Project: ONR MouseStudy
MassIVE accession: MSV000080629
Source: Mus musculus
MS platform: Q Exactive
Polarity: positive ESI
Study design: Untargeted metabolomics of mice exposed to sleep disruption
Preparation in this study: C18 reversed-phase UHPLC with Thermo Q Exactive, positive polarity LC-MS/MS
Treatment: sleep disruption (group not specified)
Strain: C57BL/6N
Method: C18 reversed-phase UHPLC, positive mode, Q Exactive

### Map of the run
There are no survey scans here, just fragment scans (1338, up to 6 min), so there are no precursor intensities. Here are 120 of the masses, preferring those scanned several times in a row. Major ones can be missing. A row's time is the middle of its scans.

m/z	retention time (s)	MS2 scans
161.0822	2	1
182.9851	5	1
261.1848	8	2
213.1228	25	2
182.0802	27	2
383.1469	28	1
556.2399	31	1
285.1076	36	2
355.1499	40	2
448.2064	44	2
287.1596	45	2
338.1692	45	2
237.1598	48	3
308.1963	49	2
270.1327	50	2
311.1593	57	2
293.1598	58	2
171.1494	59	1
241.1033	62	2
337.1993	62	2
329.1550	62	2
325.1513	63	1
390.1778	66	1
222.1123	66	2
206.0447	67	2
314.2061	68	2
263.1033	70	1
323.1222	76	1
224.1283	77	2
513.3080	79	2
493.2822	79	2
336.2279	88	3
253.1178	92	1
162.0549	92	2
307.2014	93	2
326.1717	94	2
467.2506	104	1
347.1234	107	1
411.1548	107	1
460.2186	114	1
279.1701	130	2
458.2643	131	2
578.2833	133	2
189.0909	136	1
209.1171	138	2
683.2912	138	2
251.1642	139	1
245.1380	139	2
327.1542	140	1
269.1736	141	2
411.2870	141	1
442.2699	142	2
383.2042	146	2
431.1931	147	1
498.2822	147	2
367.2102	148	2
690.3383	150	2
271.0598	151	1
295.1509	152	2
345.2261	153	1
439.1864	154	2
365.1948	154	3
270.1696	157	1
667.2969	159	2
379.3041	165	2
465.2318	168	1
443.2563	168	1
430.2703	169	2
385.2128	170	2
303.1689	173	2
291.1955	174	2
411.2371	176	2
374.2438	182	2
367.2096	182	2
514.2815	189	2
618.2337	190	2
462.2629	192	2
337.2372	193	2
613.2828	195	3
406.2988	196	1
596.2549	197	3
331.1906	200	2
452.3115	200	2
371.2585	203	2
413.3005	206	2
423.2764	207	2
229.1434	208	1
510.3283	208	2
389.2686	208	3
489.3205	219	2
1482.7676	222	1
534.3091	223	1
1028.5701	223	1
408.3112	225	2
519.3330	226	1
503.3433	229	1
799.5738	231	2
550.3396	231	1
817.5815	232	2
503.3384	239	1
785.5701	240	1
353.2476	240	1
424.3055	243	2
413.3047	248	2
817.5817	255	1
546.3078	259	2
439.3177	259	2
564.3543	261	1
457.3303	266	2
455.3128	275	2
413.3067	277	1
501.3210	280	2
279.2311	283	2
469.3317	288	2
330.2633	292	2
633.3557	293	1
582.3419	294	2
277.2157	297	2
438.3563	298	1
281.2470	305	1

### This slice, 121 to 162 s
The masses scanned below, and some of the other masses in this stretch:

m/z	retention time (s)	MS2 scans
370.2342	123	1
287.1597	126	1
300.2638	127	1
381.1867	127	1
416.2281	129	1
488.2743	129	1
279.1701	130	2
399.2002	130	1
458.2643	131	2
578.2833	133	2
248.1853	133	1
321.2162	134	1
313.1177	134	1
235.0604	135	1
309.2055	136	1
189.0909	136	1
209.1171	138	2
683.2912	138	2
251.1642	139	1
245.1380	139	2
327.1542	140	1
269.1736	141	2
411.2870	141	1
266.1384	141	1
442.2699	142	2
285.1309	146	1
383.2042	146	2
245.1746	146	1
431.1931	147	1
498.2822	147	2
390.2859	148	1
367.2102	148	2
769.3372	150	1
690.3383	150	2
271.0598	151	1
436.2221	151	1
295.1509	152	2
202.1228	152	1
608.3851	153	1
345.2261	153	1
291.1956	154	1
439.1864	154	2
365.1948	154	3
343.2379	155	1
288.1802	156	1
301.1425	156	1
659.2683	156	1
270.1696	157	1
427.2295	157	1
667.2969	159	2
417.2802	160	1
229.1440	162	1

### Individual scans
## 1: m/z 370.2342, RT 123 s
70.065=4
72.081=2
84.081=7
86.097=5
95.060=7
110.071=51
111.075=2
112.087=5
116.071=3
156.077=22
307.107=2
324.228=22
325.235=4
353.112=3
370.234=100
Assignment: Ion formula probably C18H32N3O5+. (p = 0.84)

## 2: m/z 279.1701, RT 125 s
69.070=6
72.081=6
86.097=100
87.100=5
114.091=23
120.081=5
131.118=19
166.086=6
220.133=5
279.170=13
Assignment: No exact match. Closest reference: Ile-Tyr, CCC(C)C(N)C(=O)NC(Cc1ccc(O)cc1)C(=O)O ([M+H]+ 295.1652), shifted by -15.9949 (-O). Ion C15H23N2O3+, neutral C15H22N2O3. The scaffold is a hypothesis.

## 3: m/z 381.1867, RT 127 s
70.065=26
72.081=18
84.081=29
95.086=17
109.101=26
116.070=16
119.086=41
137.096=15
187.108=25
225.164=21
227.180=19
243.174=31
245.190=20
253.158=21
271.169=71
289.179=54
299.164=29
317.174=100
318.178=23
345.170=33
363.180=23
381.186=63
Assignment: By mass alone: 119.086 C9H11+, 109.101 C8H13+, 84.081 C5H10N+, 72.081 C4H10N+, 70.065 C4H8N+.

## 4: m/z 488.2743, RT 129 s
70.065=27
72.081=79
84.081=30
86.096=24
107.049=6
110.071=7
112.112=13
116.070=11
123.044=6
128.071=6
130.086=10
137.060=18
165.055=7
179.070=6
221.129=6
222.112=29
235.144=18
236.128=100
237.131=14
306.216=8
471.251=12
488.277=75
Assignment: The ion is C26H38N3O6+. (p = 0.99)

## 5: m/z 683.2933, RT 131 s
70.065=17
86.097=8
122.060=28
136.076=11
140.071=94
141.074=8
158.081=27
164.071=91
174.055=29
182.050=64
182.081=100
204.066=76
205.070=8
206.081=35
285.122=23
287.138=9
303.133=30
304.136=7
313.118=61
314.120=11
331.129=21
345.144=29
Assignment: By mass alone: 86.097 C5H12N+, 70.065 C4H8N+.

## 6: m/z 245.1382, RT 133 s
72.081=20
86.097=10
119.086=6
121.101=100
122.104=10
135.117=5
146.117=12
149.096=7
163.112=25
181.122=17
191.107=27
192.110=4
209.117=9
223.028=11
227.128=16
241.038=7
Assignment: Neutral losses: H2O to 227.128, 3 H2O to 191.107, CH2O2 + H2O to 181.122. By mass alone: 86.097 C5H12N+, 72.081 C4H10N+.

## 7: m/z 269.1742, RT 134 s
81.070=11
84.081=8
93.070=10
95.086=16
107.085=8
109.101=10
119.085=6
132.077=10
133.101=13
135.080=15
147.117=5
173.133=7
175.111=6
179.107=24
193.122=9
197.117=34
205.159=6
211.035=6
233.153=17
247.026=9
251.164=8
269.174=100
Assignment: Neutral losses: H2O to 251.164, 2 H2O to 233.153, CH2O2 + H2O to 205.159. By mass alone: 109.101 C8H13+, 107.085 C8H11+, 95.086 C7H11+, 93.070 C7H9+, 81.070 C6H9+.

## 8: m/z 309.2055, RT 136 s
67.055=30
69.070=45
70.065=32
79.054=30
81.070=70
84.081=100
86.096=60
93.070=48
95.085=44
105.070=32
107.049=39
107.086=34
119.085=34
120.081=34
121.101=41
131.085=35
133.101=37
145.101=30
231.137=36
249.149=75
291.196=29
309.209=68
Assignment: Neutral losses: H2O to 291.196. By mass alone: 93.070 C7H9+, 86.096 C5H12N+, 84.081 C5H10N+, 81.070 C6H9+, 69.070 C5H9+.

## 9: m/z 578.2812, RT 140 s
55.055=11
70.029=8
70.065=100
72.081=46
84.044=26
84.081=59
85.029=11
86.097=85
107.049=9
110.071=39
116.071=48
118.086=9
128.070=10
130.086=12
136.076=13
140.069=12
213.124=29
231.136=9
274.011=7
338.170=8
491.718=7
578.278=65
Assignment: C25H41N5NaO9+; most likely C25H41N5O9 as [M+Na]+. No structure assigned. This scan alone may not settle the call. (p = 0.80)

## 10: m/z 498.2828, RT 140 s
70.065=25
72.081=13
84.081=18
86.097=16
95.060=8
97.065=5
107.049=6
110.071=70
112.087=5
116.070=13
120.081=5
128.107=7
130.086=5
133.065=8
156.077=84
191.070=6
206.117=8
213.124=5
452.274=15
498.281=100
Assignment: Candidate ion formulas, none certain: C24H40N3O8+, score 0.18. By mass alone: 116.070 C5H10NO2+, 86.097 C5H12N+, 84.081 C5H10N+, 72.081 C4H10N+, 70.065 C4H8N+.

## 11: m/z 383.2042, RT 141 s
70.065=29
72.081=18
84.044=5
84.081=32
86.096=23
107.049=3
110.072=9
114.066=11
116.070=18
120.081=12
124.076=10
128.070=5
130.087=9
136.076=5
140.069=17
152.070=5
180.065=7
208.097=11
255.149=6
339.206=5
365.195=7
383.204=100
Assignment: Neutral losses: H2O to 365.195. By mass alone: 116.070 C5H10NO2+, 86.096 C5H12N+, 84.081 C5H10N+, 72.081 C4H10N+, 70.065 C4H8N+.

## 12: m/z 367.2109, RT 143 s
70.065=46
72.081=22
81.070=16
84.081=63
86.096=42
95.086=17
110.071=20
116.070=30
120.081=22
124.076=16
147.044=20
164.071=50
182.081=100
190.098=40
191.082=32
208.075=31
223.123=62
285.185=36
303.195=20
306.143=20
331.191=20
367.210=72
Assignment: Candidate ion formulas, none certain: C21H27N4O2+, score 0.24. Neutral losses: 2 H2O to 331.191, CH2O2 + H2O to 303.195. By mass alone: 116.070 C5H10NO2+, 86.096 C5H12N+, 84.081 C5H10N+, 72.081 C4H10N+, 70.065 C4H8N+.

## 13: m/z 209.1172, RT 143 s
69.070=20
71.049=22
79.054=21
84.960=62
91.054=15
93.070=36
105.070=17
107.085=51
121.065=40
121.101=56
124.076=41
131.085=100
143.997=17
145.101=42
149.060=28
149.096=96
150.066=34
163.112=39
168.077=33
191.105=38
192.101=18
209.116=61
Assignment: Neutral losses: CH2O2 to 163.112, C2H4O2 to 149.096, CH2O2 + H2O to 145.101. By mass alone: 145.101 C11H13+, 131.085 C10H11+, 107.085 C8H11+, 93.070 C7H9+, 79.054 C6H7+.

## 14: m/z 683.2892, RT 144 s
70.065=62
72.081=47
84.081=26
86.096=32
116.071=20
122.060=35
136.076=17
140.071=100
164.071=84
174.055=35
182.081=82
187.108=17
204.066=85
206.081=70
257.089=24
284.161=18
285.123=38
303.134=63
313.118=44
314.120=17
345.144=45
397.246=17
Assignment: Formula only (level 4): ion C28H47N2O17+; adduct uncertain.

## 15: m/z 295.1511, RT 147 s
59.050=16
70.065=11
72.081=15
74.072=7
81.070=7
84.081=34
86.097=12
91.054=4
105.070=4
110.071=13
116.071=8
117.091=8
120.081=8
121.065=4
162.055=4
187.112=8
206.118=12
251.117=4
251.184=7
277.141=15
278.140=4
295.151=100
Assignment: Candidate ion formulas, none certain: C12H19N6O3+, score 0.18. Neutral losses: H2O to 277.141. By mass alone: 86.097 C5H12N+, 84.081 C5H10N+, 72.081 C4H10N+, 70.065 C4H8N+, 59.050 C3H7O+.

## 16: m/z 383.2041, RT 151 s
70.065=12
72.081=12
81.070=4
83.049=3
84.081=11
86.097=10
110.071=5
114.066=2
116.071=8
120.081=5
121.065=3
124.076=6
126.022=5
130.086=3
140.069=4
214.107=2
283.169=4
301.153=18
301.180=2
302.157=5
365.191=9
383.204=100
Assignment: By mass alone: 116.071 C5H10NO2+, 86.097 C5H12N+, 84.081 C5H10N+, 72.081 C4H10N+, 70.065 C4H8N+.

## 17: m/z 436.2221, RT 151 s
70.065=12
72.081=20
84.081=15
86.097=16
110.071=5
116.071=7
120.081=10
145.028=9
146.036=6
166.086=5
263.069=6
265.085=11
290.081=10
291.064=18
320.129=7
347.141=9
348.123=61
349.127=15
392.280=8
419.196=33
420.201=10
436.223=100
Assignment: C25H30N3O4+; most likely C25H29N3O4 as [M+H]+. No structure assigned. (p = 0.88).
Structure candidates for C25H29N3O4 [M+H]+, most likely first: Cadabicine, O=C1C=Cc2ccc(O)c(c2)Oc2ccc(cc2)C=CC(=O)NCCCNCCCCN1 (0.22) | O=C1C=Cc2ccc(cc2)Oc2cc(ccc2O)C=CC(=O)NCCCNCCCCN1 (in silico) (0.06) | not listed (0.72)

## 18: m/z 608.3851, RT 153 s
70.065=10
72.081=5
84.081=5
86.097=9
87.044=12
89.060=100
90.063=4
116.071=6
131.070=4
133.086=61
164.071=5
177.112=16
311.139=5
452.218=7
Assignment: The ion is C26H58NO14+. (p = 0.99) Class: Organooxygen compounds.

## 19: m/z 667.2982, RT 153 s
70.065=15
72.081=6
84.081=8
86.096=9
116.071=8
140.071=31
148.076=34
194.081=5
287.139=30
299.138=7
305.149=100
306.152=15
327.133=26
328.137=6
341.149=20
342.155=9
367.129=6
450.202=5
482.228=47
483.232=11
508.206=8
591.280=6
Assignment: C34H43N4O10+; most likely C34H42N4O10 as [M+H]+. No structure assigned. (p = 0.76).
Structure candidates for C34H42N4O10 [M+H]+, most likely first: COC(=O)C1C(=O)c2c([nH]c(CC3NC(=O)C(C)=C3CCO)c2C)C1c1[nH]c(CC2NC(=O)C(C(O)CO)=C2C)c(C)c1CCC(=O)O (in silico) (0.07) | Cc1c(C=O)[nH]c(Cc2[nH]c3c(c2C)C(=O)C(C(=O)O)C3c2[nH]c(CC3NC(=O)C(C(O)CO)C3C)c(C)c2CCC(=O)O)c1CCO (in silico) (0.03) | not listed (0.90)

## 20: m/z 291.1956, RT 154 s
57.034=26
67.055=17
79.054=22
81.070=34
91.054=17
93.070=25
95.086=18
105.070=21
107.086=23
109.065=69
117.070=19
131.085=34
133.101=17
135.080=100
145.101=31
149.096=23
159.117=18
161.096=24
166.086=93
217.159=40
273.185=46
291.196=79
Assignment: Neutral losses: H2O to 273.185. By mass alone: 145.101 C11H13+, 131.085 C10H11+, 93.070 C7H9+, 81.070 C6H9+, 57.034 C3H5O+.

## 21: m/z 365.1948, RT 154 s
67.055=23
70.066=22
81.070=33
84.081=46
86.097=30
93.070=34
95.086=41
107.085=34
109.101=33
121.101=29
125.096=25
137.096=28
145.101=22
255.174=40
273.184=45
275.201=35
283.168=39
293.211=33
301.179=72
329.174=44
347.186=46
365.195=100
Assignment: Neutral losses: H2O to 347.186, 2 H2O to 329.174, CH2O2 + H2O to 301.179. By mass alone: 107.085 C8H11+, 95.086 C7H11+, 93.070 C7H9+, 84.081 C5H10N+, 81.070 C6H9+.

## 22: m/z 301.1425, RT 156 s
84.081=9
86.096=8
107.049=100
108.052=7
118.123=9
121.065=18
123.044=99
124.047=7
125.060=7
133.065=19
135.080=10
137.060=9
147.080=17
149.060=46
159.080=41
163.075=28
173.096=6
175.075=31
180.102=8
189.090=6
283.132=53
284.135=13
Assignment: The ion is C18H21O4+. (p = 1.00).
Structure candidates, most likely first: Oc1cccc(CC2COCC2Cc2cc(O)cc(O)c2)c1 as [M+H]+ (in silico) (0.05) | 4-Hydroxyenterodiol, OCC(Cc1cccc(O)c1)C(CO)Cc1ccc(O)c(O)c1 as [M+H-H2O]+ (0.05) | not listed (0.90)

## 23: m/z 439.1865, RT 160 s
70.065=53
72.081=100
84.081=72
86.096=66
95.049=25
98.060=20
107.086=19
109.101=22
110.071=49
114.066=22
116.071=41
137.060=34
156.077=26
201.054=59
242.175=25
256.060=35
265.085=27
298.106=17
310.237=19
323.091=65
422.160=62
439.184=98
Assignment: C24H27N2O6+; most likely C24H26N2O6 as [M+H]+. No structure assigned. This scan alone may not settle the call. (p = 0.79)

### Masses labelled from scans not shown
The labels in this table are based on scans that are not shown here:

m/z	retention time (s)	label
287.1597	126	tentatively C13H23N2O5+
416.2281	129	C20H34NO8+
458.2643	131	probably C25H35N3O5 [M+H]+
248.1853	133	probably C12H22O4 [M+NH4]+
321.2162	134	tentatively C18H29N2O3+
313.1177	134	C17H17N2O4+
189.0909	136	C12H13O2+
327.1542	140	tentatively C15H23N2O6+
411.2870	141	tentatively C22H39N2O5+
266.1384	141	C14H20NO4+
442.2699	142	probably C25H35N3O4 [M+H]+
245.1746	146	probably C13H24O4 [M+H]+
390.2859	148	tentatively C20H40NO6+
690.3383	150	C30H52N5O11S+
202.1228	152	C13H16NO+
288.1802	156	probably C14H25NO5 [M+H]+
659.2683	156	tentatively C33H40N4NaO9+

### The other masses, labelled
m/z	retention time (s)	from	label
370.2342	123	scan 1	tentatively C18H32N3O5+
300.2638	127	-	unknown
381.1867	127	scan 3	unknown
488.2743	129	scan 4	C26H38N3O6+
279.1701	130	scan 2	probably C15H22N2O3 [M+H]+
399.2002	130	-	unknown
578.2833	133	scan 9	probably C25H41N5O9 [M+Na]+
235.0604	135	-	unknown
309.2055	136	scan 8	unknown
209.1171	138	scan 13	unknown
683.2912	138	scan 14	C28H47N2O17+
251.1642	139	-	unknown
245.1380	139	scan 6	unknown
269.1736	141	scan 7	unknown
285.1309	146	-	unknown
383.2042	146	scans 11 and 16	unknown
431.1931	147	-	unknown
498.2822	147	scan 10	unknown
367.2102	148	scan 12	unknown
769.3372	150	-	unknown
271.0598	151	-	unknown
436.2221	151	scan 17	probably C25H29N3O4 [M+H]+
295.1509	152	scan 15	unknown
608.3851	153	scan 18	C26H58NO14+
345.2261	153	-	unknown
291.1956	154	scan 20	unknown
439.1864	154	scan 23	probably C24H26N2O6 [M+H]+
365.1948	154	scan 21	unknown
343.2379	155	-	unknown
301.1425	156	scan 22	C18H21O4+
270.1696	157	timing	probably [M+H-H2O]+ of the molecule that gives 288.1802 (C14H25NO5)
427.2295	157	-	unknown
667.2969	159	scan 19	probably C34H42N4O10 [M+H]+
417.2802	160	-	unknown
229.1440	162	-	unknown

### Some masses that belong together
- At 156 s, 2 masses probably come from one molecule, C14H25NO5: 288.1802 [M+H]+ and 270.1696 [M+H-H2O]+.